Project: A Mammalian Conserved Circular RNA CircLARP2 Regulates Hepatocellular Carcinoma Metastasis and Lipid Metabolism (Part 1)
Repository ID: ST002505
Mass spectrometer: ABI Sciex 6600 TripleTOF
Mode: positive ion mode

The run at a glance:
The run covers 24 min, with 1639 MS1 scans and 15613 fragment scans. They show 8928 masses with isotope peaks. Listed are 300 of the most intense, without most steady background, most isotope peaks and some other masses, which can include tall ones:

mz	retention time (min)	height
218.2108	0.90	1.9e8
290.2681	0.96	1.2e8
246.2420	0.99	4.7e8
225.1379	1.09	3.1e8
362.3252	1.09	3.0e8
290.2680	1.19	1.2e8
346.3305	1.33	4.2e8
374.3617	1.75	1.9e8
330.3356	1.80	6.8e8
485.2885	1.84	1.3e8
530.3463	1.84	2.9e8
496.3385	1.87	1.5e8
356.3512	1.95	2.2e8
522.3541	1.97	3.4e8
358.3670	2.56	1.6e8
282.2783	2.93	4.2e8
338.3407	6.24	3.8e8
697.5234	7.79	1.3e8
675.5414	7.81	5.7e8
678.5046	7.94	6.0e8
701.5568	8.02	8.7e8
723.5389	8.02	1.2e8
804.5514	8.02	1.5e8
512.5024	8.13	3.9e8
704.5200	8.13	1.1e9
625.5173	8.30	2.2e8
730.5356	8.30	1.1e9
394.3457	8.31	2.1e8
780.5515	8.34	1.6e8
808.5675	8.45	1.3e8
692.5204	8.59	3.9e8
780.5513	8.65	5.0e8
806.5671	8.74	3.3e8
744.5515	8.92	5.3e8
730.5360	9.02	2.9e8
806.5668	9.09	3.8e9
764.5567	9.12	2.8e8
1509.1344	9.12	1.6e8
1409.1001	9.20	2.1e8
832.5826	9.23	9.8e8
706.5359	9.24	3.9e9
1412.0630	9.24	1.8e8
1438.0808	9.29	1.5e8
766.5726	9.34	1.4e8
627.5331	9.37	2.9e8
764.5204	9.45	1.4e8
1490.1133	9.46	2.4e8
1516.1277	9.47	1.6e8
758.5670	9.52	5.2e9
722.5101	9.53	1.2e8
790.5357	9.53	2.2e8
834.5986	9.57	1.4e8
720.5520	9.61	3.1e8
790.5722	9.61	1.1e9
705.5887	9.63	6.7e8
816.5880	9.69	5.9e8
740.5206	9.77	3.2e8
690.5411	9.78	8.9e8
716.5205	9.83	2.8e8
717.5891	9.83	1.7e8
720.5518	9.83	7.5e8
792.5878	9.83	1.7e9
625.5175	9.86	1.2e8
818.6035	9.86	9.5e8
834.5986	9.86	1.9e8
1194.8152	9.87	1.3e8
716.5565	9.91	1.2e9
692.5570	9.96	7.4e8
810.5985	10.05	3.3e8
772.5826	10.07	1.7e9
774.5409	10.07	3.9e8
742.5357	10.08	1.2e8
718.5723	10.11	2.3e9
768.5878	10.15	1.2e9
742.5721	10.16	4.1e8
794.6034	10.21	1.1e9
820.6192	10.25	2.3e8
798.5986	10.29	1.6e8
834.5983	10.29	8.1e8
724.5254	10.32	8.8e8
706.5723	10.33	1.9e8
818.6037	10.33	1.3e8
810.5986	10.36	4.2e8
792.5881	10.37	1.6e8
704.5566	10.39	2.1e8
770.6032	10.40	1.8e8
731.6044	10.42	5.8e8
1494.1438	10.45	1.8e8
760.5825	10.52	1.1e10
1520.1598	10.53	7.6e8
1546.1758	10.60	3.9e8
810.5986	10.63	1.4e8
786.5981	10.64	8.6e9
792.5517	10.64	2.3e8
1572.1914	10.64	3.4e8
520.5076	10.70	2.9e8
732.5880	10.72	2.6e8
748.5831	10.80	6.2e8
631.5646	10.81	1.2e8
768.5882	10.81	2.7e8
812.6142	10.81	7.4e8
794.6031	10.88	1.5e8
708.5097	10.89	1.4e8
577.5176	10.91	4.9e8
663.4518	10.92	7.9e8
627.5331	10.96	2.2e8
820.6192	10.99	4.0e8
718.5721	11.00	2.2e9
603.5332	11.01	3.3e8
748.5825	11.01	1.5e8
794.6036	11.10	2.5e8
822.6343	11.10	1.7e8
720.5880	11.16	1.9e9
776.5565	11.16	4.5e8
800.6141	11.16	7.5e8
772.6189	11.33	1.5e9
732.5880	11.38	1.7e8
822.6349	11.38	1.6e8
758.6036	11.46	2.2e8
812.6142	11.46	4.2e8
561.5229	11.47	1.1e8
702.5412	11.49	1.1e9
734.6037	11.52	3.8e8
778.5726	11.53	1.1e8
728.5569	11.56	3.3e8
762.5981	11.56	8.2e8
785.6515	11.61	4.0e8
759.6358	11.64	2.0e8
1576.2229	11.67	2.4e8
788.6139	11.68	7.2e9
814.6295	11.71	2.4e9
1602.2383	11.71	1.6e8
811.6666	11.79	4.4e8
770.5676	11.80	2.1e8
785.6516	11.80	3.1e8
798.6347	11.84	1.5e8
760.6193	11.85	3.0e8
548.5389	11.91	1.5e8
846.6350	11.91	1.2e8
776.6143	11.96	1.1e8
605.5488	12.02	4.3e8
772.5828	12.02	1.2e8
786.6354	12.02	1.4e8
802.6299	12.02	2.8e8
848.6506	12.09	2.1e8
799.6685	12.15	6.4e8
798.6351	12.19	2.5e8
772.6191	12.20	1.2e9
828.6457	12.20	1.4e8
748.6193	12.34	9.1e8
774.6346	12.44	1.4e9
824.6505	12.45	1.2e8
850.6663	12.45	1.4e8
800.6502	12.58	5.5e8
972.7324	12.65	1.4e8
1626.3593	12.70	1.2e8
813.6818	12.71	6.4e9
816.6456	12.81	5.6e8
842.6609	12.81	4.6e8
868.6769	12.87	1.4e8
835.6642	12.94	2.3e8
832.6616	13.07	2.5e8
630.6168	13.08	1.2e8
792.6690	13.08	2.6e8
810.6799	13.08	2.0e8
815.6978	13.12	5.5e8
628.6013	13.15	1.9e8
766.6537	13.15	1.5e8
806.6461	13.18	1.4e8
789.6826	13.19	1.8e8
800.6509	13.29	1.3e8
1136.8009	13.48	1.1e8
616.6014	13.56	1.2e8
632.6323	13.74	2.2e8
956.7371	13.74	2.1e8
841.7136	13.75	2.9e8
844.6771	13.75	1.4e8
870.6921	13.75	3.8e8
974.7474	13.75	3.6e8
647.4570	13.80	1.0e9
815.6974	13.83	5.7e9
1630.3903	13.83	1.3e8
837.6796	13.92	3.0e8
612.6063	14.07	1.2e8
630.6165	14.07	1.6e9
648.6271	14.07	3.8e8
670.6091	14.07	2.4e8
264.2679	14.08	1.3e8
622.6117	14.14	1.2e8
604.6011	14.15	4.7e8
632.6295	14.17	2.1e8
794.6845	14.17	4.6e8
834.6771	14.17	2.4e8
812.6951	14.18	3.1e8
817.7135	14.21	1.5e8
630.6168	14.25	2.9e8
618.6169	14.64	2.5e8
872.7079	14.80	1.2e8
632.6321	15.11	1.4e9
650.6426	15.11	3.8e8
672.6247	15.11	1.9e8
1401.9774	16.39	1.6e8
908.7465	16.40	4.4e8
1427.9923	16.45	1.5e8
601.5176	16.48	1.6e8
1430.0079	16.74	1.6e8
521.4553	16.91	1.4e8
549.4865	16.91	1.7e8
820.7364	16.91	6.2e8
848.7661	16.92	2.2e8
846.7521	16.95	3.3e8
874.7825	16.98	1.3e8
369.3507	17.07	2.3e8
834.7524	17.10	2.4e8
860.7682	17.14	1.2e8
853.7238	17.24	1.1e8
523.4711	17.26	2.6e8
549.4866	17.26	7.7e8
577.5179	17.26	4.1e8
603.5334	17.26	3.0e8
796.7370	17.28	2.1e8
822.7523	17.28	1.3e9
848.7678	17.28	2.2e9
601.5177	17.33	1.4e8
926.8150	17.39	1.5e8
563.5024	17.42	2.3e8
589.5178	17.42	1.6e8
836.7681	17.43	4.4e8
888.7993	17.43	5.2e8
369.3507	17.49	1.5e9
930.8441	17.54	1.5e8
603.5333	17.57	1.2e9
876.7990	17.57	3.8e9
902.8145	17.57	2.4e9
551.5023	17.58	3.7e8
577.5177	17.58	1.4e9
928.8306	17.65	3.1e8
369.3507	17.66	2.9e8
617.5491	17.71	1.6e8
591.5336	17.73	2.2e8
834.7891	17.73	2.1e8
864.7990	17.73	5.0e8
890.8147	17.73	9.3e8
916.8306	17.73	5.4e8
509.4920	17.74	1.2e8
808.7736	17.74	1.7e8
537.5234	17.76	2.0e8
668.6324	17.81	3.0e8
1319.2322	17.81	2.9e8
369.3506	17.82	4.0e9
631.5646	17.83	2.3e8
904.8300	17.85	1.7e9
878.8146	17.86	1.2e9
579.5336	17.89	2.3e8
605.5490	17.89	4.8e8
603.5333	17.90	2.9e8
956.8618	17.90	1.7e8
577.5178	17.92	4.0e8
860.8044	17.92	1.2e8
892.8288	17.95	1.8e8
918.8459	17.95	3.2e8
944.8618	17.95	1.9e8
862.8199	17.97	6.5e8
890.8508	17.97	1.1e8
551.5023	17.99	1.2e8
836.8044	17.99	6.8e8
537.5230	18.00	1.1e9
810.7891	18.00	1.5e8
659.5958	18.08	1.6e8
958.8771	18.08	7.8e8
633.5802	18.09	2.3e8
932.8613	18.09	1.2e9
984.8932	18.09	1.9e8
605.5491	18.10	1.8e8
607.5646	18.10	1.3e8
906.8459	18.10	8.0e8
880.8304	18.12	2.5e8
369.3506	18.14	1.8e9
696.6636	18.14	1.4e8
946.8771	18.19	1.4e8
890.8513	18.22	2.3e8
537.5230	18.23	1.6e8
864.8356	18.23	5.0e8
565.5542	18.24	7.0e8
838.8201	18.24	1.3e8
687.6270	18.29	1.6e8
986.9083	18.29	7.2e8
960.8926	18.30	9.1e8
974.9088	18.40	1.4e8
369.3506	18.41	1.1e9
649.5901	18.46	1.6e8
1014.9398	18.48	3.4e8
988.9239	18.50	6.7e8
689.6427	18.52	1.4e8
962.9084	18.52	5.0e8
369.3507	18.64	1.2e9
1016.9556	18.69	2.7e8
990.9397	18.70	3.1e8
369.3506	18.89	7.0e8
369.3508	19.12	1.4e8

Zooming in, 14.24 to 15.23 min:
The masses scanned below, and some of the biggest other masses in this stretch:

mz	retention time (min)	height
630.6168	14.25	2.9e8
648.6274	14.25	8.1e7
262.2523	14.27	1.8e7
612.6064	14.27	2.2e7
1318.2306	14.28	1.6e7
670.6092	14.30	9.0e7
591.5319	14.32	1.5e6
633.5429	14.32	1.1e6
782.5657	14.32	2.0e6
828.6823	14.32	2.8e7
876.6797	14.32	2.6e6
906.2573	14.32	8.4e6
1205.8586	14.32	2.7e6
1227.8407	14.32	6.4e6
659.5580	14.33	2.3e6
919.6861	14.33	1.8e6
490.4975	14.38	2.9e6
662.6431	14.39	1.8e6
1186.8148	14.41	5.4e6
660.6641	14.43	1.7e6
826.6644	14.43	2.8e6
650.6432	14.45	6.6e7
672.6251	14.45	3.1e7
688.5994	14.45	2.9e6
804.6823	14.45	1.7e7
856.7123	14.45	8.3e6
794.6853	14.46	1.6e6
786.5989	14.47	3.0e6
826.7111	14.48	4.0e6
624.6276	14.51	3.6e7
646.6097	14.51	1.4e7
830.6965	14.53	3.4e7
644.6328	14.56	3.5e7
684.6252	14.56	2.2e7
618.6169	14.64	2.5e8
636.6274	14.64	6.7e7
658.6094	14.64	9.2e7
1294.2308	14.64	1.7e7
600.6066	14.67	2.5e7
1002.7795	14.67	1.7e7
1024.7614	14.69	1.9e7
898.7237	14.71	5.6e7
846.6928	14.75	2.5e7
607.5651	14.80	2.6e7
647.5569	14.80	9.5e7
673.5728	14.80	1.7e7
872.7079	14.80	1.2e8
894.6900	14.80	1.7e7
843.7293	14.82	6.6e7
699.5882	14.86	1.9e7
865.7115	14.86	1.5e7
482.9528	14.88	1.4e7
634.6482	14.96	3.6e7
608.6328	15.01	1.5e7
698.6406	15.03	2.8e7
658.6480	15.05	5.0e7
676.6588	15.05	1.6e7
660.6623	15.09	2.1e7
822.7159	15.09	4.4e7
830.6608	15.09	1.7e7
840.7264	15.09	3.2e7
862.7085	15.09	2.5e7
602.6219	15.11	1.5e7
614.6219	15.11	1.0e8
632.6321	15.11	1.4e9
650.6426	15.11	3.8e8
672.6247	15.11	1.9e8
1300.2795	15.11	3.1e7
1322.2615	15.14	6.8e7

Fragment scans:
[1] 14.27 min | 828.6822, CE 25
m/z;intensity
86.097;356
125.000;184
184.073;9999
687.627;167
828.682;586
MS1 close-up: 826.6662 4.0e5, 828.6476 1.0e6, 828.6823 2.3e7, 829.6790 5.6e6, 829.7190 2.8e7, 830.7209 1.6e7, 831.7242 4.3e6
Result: Ion C48H95NO7P+, likely [M+H]+ of C48H94NO7P; structure open. Class: Glycerophospholipids.
Assigned peaks: 184.073: C5H15NO4P+ | 828.682: precursor

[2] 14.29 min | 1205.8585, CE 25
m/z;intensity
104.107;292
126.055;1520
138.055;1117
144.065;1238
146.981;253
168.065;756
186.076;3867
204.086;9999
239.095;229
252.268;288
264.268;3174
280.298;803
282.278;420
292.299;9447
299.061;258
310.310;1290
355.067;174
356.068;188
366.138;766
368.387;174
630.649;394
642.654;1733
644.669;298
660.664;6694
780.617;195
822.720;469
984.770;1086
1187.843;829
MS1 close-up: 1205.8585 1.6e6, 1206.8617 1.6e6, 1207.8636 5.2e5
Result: Ion C64H121N2O18+, likely [M+H]+ of C64H120N2O18; structure open. Class: Sphingolipids.
Ranked candidates for C64H120N2O18 [M+H]+: GA2 d20:1/24:0, CCCCCCCCCCCCCCCC=CC(O)C(COC1OC(CO)C(OC2OC(CO)C(OC3OC(CO)C(O)C(O)C3NC(C)=O)C(O)C2O)C(O)C1O)NC(=O)CCCCCCCCCCCCCCCCCCCCCCC 0.11 | GA2 d18:1/26:0, CCCCCCCCCCCCCC=CC(O)C(COC1OC(CO)C(OC2OC(CO)C(OC3OC(CO)C(O)C(O)C3NC(C)=O)C(O)C2O)C(O)C1O)NC(=O)CCCCCCCCCCCCCCCCCCCCCCCCC 0.03 | none of these 0.86
Assigned peaks: 126.055: C6H8NO2+ | 138.055: C7H8NO2+ | 144.065: C6H10NO3+ | 168.065: C8H10NO3+ | 186.076: C8H12NO4+ | 204.086: C8H14NO5+ | 264.268: C18H34N+ | 292.299: C20H38N+ | 310.310: C20H40NO+ | 822.720: C50H96NO7+ | 984.770: C56H106NO12+

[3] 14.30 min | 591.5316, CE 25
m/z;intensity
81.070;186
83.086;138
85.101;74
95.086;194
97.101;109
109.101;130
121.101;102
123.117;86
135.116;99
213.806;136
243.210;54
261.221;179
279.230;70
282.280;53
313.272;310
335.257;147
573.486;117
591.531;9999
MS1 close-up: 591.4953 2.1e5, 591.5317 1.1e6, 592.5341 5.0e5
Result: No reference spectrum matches. No formula scored well. Low-mass fragments fit 123.117 C9H15+, 121.101 C9H13+, 109.101 C8H13+, 97.101 C7H13+, 95.086 C7H11+, 85.101 C6H13+, 83.086 C6H11+.

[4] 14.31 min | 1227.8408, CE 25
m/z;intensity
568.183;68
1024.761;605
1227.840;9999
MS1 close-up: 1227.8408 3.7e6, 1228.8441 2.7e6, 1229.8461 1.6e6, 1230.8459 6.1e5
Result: Elutes with scan 2, and the two masses fit one molecule, C64H120N2O18, as [M+H]+ there and [M+Na]+ here. [M+Na]+ of C64H120N2O18; a weak lead is CCCCCCCCCCCCCC=CC(O)C(COC1OC(CO)C(OC2OC(CO)C(O)C(OC3OC(CO)C(O)C(O)C3NC(C)=O)C2O)C(O)C1O)NC(=O)CCCCCCCCCCCCCCCCCCCCCCCCC or something close to it. Another ion of the same compound would help confirm this.
Assigned peaks: 1024.761: C56H107NNaO13+ | 1227.840: precursor

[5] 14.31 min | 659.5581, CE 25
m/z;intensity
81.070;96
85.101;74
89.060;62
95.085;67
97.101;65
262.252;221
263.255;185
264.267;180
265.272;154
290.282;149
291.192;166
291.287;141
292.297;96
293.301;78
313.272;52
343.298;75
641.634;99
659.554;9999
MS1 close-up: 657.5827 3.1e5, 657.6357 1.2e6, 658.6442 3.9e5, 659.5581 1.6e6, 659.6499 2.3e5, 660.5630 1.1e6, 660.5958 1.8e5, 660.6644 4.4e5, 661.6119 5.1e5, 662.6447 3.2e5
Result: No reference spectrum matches. No formula scored well. Low-mass fragments fit 97.101 C7H13+, 95.085 C7H11+, 89.060 C4H9O2+, 85.101 C6H13+, 81.070 C6H9+.

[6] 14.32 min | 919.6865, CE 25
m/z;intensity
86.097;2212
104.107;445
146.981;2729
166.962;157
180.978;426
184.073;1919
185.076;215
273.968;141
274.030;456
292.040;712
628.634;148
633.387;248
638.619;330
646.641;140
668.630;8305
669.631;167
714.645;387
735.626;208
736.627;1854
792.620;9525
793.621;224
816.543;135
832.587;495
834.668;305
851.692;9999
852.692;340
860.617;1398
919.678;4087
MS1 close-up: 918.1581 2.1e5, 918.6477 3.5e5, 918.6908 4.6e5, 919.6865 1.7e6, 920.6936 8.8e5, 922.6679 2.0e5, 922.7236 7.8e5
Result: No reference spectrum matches. No formula scored well. Mass differences fit C3H9N to 860.617. Low-mass fragments fit 86.097 C5H12N+.

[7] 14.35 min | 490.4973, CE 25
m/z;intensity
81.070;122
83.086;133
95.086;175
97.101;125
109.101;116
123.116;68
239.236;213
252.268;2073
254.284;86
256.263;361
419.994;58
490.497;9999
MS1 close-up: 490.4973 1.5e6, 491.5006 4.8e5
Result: The ion is best explained as C33H64NO+.
Assigned peaks: 81.070: C6H9+ | 83.086: C6H11+ | 95.086: C7H11+ | 97.101: C7H13+ | 109.101: C8H13+ | 252.268: C17H34N+ | 254.284: C17H36N+ | 256.263: C16H34NO+ | 490.497: precursor

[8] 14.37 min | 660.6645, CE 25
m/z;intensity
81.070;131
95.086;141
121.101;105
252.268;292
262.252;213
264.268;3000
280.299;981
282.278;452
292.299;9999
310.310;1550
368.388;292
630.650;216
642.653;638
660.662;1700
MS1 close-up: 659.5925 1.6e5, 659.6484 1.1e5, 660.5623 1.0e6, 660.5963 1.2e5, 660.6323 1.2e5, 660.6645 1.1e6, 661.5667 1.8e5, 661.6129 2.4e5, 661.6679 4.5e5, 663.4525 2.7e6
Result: Ion formula C44H86NO2+; adduct and structure open. The spectrum may be mixed.

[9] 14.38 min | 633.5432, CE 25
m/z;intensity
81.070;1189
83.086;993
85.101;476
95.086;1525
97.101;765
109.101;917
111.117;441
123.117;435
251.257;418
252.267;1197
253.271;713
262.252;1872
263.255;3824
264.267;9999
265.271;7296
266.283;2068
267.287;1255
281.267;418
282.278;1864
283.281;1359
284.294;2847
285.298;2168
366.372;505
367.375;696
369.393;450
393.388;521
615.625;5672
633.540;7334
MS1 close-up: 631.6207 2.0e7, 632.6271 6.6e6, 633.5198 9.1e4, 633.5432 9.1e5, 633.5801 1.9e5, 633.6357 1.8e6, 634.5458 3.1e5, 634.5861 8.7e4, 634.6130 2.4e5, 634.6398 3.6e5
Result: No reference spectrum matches. No formula scored well. Low-mass fragments fit 109.101 C8H13+, 97.101 C7H13+, 95.086 C7H11+, 83.086 C6H11+, 81.070 C6H9+. The spectrum may be mixed.

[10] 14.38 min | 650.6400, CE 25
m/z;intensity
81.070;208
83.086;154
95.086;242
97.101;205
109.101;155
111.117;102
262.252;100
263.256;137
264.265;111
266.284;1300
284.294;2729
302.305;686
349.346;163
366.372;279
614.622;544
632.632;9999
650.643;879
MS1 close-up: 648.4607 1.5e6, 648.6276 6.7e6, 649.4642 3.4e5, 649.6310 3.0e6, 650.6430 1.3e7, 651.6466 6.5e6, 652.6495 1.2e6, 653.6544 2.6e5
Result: Ion formula C42H84NO3+; adduct and structure open.

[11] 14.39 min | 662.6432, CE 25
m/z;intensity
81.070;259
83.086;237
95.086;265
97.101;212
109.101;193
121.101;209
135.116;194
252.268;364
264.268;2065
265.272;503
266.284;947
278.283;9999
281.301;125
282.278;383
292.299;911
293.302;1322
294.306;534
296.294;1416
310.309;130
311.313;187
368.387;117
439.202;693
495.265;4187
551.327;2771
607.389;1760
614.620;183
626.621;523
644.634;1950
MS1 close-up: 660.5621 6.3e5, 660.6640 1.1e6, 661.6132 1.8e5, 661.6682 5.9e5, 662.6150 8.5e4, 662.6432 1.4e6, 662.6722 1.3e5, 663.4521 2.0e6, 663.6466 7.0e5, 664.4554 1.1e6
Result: Ion C43H84NO3+, likely [M+H]+ of C43H83NO3; structure open. Class: Sphingolipids.
Assigned peaks: 264.268: C18H34N+ | 266.284: C18H36N+ | 278.283: C19H36N+ | 644.634: C43H82NO2+

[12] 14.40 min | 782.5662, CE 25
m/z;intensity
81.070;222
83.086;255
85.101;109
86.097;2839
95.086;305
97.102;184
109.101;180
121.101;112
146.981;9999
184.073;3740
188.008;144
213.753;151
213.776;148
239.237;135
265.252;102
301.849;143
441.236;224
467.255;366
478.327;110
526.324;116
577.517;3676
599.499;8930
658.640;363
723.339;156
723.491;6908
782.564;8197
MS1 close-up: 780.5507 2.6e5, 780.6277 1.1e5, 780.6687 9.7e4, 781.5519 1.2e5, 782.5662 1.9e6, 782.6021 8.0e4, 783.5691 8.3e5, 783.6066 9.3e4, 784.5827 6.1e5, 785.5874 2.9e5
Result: [M+Na]+ of PC 34:1, C42H82NO8P.
Assigned peaks: 86.097: C5H12N+ | 146.981: C2H5NaO4P+ | 577.517: C35H70NaO4+ | 782.564: precursor

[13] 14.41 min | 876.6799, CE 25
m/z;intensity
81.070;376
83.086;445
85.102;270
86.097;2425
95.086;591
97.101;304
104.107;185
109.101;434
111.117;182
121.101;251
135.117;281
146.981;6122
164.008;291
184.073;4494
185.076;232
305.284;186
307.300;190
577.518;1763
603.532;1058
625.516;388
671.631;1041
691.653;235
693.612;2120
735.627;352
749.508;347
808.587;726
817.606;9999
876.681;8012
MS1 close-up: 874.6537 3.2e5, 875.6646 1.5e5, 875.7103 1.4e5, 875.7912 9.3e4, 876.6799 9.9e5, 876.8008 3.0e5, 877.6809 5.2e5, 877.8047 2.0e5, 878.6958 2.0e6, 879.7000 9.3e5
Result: Ion C50H96NNaO7P+, likely [M+Na]+ of C50H96NO7P; structure open. Class: Glycerophospholipids.
Assigned peaks: 83.086: C6H11+ | 86.097: C5H12N+ | 95.086: C7H11+ | 109.101: C8H13+ | 146.981: C2H5NaO4P+ | 603.532: C37H72NaO4+ | 671.631: C43H84NaO3+ | 817.606: C47H87NaO7P+ | 876.681: precursor

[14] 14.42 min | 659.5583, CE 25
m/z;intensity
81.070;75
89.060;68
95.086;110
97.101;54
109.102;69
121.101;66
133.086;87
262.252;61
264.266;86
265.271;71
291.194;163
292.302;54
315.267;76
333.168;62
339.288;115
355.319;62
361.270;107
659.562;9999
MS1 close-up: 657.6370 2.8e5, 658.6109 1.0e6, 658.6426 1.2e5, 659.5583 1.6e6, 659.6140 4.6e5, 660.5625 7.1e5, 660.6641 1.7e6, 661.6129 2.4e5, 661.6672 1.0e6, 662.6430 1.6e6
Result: Ion formula probably C42H75O5+. A better scan would help confirm this.

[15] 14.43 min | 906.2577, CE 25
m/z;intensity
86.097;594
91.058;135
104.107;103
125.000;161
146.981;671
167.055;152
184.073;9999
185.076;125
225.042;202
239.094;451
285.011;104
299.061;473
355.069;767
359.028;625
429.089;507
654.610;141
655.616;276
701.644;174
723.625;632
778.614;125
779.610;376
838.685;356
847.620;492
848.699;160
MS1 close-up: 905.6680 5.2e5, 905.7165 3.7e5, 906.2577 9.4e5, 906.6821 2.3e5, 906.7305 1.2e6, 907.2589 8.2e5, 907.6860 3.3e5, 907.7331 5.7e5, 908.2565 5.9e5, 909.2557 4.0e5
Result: Likely siloxane background ion. The spectrum may be mixed.

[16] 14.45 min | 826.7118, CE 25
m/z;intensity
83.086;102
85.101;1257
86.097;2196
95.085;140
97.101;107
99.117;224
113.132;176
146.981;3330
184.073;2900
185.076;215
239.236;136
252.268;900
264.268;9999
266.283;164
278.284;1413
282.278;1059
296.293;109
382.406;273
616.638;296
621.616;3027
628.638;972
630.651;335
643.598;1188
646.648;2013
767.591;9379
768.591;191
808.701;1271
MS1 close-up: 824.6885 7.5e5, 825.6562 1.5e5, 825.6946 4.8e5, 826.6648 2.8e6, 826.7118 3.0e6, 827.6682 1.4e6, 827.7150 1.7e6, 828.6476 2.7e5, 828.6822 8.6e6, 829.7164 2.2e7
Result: Lipid: HexCer 18:1;O2/25:0 (C49H95NO8, [M+H]+). Double-bond positions are not determined.
Assigned peaks: 85.101: C6H13+ | 252.268: C17H34N+ | 264.268: C18H34N+ | 278.284: C19H36N+ | 282.278: C18H36NO+ | 621.616: C41H81O3+ | 628.638: C43H82NO+ | 808.701: C49H94NO7+

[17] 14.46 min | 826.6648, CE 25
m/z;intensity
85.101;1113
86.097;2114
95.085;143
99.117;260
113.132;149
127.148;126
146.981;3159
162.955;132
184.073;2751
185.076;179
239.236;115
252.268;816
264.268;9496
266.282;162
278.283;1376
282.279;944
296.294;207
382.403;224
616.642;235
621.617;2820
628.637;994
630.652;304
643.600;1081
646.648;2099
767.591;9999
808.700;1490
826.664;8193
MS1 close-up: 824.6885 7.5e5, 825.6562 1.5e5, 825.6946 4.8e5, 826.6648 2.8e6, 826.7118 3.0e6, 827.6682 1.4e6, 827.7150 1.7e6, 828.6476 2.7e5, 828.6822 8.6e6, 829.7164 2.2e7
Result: Probably PC O-38:0, C46H94NO7P, as [M+Na]+. Another ion of the same compound would help confirm this. The spectrum may be mixed.
Assigned peaks: 85.101: C6H13+ | 86.097: C5H12N+ | 146.981: C2H5NaO4P+ | 252.268: C17H34N+ | 264.268: C18H34N+ | 278.283: C19H36N+ | 282.279: C18H36NO+ | 621.617: C41H81O3+ | 628.637: C41H83NNaO+ | 643.600: C41H80NaO3+ | 767.591: C43H85NaO7P+ | 826.664: precursor

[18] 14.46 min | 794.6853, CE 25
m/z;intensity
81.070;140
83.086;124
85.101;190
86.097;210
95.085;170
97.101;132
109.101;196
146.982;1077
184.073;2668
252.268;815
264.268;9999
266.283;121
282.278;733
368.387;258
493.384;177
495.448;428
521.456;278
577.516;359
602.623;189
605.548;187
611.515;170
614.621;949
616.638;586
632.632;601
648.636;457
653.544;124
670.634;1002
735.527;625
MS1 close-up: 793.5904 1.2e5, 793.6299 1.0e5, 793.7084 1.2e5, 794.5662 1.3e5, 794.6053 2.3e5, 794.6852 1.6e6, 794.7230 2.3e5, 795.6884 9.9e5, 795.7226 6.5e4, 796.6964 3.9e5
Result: Ion C48H92NO7+, likely [M+H-H2O]+ of C48H93NO8; structure open.
Assigned peaks: 252.268: C17H34N+ | 264.268: C18H34N+ | 616.638: C42H82NO+ | 670.634: C41H84NO5+

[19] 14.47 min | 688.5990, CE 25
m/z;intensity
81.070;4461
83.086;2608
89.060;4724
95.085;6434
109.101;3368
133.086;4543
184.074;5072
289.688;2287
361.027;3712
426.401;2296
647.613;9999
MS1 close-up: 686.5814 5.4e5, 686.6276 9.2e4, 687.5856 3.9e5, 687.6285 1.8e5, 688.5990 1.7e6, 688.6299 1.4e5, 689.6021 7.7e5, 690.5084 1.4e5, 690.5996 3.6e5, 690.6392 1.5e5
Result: Appears at about the same time as scan 10, and together they fit one molecule, C42H83NO3, as [M+H]+ there and [M+K]+ here. Going by this scan only: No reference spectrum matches. No formula scored well. Low-mass fragments fit 133.086 C6H13O3+, 109.101 C8H13+, 95.085 C7H11+, 89.060 C4H9O2+, 83.086 C6H11+, 81.070 C6H9+.

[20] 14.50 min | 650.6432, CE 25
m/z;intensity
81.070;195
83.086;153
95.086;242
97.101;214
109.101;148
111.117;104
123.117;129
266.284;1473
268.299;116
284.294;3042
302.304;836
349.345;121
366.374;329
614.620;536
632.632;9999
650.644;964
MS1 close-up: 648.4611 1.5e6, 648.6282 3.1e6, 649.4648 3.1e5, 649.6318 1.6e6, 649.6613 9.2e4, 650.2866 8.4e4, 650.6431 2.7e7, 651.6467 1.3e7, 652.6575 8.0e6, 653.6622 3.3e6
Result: Ion formula C42H84NO3+; adduct and structure open.

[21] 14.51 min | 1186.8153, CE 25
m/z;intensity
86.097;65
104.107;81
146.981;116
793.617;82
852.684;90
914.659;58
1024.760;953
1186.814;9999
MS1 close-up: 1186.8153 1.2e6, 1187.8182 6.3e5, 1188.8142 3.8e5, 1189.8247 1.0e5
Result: Ion formula C62H117NNaO18+; adduct and structure open. Another ion of the same compound would help confirm this.

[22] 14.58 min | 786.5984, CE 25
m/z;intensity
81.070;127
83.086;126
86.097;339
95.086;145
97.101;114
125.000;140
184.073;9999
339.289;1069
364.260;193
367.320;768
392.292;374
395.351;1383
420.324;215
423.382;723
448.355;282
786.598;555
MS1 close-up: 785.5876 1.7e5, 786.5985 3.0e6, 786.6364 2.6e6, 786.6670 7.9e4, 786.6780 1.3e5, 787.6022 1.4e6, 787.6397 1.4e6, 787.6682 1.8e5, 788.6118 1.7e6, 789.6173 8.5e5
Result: Fragments are those of a phosphatidylcholine. Mass fits PC 36:2, C44H84NO8P, as [M+H]+. Sum composition; the individual chains are not resolved.
Assigned peaks: 184.073: C5H15NO4P+ | 339.289: C21H39O3+ | 367.320: C23H43O3+ | 395.351: C25H47O3+ | 423.382: C27H51O3+ | 786.598: precursor

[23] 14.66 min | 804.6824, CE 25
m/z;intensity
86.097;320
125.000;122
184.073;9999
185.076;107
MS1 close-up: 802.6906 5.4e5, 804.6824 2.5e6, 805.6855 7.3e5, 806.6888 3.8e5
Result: This mass peaks at the same time as that of scan 17, and together they fit one molecule, C46H94NO7P, as [M+Na]+ there and [M+H]+ here. That would make the ion C46H95NO7P+.
Assigned peaks: 184.073: C5H15NO4P+

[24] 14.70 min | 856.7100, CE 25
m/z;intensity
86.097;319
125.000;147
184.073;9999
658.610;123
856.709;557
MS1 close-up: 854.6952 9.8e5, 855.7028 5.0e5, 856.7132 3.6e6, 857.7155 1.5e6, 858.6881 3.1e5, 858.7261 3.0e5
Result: Ion C50H99NO7P+, likely [M+H]+ of C50H98NO7P; structure open. A better scan would help confirm this.
Assigned peaks: 184.073: C5H15NO4P+ | 856.709: precursor

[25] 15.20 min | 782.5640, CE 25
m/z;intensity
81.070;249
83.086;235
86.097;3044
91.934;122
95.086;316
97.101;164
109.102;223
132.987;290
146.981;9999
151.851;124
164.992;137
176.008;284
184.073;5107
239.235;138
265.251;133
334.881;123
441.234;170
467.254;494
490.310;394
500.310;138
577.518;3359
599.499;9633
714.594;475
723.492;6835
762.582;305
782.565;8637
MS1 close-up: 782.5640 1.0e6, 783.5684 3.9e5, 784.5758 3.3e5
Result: [M+Na]+ of PC 34:1, C42H82NO8P.
Assigned peaks: 86.097: C5H12N+ | 146.981: C2H5NaO4P+ | 467.254: C23H41NaO6P+ | 782.565: precursor

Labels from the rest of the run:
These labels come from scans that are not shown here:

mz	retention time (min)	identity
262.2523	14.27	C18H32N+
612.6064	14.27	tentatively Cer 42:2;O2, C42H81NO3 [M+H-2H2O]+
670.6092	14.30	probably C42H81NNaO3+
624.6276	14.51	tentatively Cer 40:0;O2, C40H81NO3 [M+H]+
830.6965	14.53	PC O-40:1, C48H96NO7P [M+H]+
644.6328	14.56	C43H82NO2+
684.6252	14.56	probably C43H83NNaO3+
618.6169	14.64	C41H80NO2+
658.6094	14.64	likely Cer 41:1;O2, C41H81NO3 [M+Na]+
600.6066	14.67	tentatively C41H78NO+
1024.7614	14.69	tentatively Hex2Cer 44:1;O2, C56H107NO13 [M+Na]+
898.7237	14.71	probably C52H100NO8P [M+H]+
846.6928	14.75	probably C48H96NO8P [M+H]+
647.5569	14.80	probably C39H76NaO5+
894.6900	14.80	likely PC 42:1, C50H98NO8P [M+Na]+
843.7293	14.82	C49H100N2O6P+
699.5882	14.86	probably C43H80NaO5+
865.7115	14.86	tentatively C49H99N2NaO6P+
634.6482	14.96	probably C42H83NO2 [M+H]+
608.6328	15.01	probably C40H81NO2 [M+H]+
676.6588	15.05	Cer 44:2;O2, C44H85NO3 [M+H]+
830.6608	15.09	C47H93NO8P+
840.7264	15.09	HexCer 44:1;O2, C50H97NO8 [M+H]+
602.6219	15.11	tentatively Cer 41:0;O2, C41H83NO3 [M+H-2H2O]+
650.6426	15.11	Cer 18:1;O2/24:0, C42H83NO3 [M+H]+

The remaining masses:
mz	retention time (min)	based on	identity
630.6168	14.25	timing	probably [M+H-H2O]+ of the molecule that gives 612.6064 (tentatively Cer 42:2;O2)
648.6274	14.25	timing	probably [M+H]+ of the molecule that gives 612.6064 (tentatively Cer 42:2;O2)
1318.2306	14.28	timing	probably [2M+Na]+ of the molecule that gives 612.6064 (tentatively Cer 42:2;O2)
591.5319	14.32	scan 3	unknown
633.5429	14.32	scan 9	unknown
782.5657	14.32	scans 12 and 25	PC 34:1, C42H82NO8P [M+Na]+
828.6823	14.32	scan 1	probably C48H94NO7P [M+H]+
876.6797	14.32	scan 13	probably C50H96NO7P [M+Na]+
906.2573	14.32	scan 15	probably a siloxane background ion
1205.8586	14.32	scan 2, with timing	probably [M+H]+ of the molecule that gives 1227.8407 (C64H120N2O18)
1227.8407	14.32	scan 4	tentatively CCCCCCCCCCCCCC=CC(O)C(COC1OC(CO)C(OC2OC(CO)C(O)C(OC3OC(CO)C(O)C(O)C3NC(C)=O)C2O)C(O)C1O)NC(=O)CCCCCCCCCCCCCCCCCCCCCCCCC or an isomer, C64H120N2O18 [M+Na]+
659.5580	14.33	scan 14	tentatively C42H75O5+
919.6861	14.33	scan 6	unknown
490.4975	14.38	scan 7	C33H64NO+
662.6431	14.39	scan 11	probably C43H83NO3 [M+H]+
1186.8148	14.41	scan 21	probably C62H117NNaO18+
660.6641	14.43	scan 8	probably C44H86NO2+ (the spectrum may be mixed)
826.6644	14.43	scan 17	likely PC O-38:0, C46H94NO7P [M+Na]+ (the spectrum may be mixed)
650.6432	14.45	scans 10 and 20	probably C42H84NO3+, which with 672.6251 and 688.5994 fits [M+H]+ of C42H83NO3
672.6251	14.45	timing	probably [M+Na]+ of the molecule that gives 650.6432 (C42H83NO3)
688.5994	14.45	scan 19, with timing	probably [M+K]+ of the molecule that gives 650.6432 (C42H83NO3)
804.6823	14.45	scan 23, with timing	probably [M+H]+ of the molecule that gives 826.6644 (likely PC O-38:0)
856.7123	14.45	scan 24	probably C50H98NO7P [M+H]+
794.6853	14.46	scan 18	probably C48H93NO8 [M+H-H2O]+
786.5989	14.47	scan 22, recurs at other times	PC 36:2, C44H84NO8P [M+H]+ (perhaps background, or a peak's tail)
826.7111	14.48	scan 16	HexCer 18:1;O2/25:0, C49H95NO8 [M+H]+
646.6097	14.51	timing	probably [M+Na]+ of the molecule that gives 624.6276 (tentatively Cer 40:0;O2)
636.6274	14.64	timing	probably [M+H]+ of the molecule that gives 658.6094 (likely Cer 41:1;O2)
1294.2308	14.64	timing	probably [2M+Na]+ of the molecule that gives 658.6094 (likely Cer 41:1;O2)
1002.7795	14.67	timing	probably [M+H]+ of the molecule that gives 1024.7614 (tentatively Hex2Cer 44:1;O2)
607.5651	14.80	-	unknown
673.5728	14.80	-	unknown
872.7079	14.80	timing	probably [M+H]+ of the molecule that gives 894.6900 (likely PC 42:1)
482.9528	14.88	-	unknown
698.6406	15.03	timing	probably [M+Na]+ of the molecule that gives 676.6588 (Cer 44:2;O2)
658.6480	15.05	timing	probably [M+H-H2O]+ of the molecule that gives 676.6588 (Cer 44:2;O2)
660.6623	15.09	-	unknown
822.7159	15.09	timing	probably [M+H-H2O]+ of the molecule that gives 840.7264 (HexCer 44:1;O2)
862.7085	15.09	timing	probably [M+Na]+ of the molecule that gives 840.7264 (HexCer 44:1;O2)
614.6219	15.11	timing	probably [M+H-2H2O]+ of the molecule that gives 650.6426 (Cer 18:1;O2/24:0)
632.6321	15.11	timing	probably [M+H-H2O]+ of the molecule that gives 650.6426 (Cer 18:1;O2/24:0)
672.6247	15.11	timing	probably [M+Na]+ of the molecule that gives 650.6426 (Cer 18:1;O2/24:0)
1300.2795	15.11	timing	probably [2M+H]+ of the molecule that gives 650.6426 (Cer 18:1;O2/24:0)
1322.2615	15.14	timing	probably [2M+Na]+ of the molecule that gives 650.6426 (Cer 18:1;O2/24:0)

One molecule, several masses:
- At 14.27 min, 4 masses probably come from one molecule, tentatively Cer 42:2;O2 (C42H81NO3): 612.6064 [M+H-2H2O]+, 648.6274 [M+H]+, 630.6168 [M+H-H2O]+ and 1318.2306 [2M+Na]+.
- At 14.32 min, 2 masses probably come from one molecule, tentatively CCCCCCCCCCCCCC=CC(O)C(COC1OC(CO)C(OC2OC(CO)C(O)C(OC3OC(CO)C(O)C(O)C3NC(C)=O)C2O)C(O)C1O)NC(=O)CCCCCCCCCCCCCCCCCCCCCCCCC or an isomer (C64H120N2O18): 1227.8407 [M+Na]+ and 1205.8586 [M+H]+.
- At 14.43 min, 2 masses probably come from one molecule, likely PC O-38:0 (C46H94NO7P): 826.6644 [M+Na]+ and 804.6823 [M+H]+.
- At 14.45 min, 3 masses probably come from one molecule, C42H83NO3: 650.6432 [M+H]+, 672.6251 [M+Na]+ and 688.5994 [M+K]+.
- At 14.51 min, 2 masses probably come from one molecule, tentatively Cer 40:0;O2 (C40H81NO3): 624.6276 [M+H]+ and 646.6097 [M+Na]+.
- At 14.64 min, 3 masses probably come from one molecule, likely Cer 41:1;O2 (C41H81NO3): 658.6094 [M+Na]+, 636.6274 [M+H]+ and 1294.2308 [2M+Na]+.
- At 14.69 min, 2 masses probably come from one molecule, tentatively Hex2Cer 44:1;O2 (C56H107NO13): 1024.7614 [M+Na]+ and 1002.7795 [M+H]+.
- At 14.80 min, 2 masses probably come from one molecule, likely PC 42:1 (C50H98NO8P): 894.6900 [M+Na]+ and 872.7079 [M+H]+.
- At 15.05 min, 3 masses probably come from one molecule, Cer 44:2;O2 (C44H85NO3): 676.6588 [M+H]+, 698.6406 [M+Na]+ and 658.6480 [M+H-H2O]+.
- At 15.09 min, 3 masses probably come from one molecule, HexCer 44:1;O2 (C50H97NO8): 840.7264 [M+H]+, 862.7085 [M+Na]+ and 822.7159 [M+H-H2O]+.
- At 15.11 min, 6 masses probably come from one molecule, Cer 18:1;O2/24:0 (C42H83NO3): 650.6426 [M+H]+, 672.6247 [M+Na]+, 632.6321 [M+H-H2O]+, 614.6219 [M+H-2H2O]+, 1300.2795 [2M+H]+ and 1322.2615 [2M+Na]+.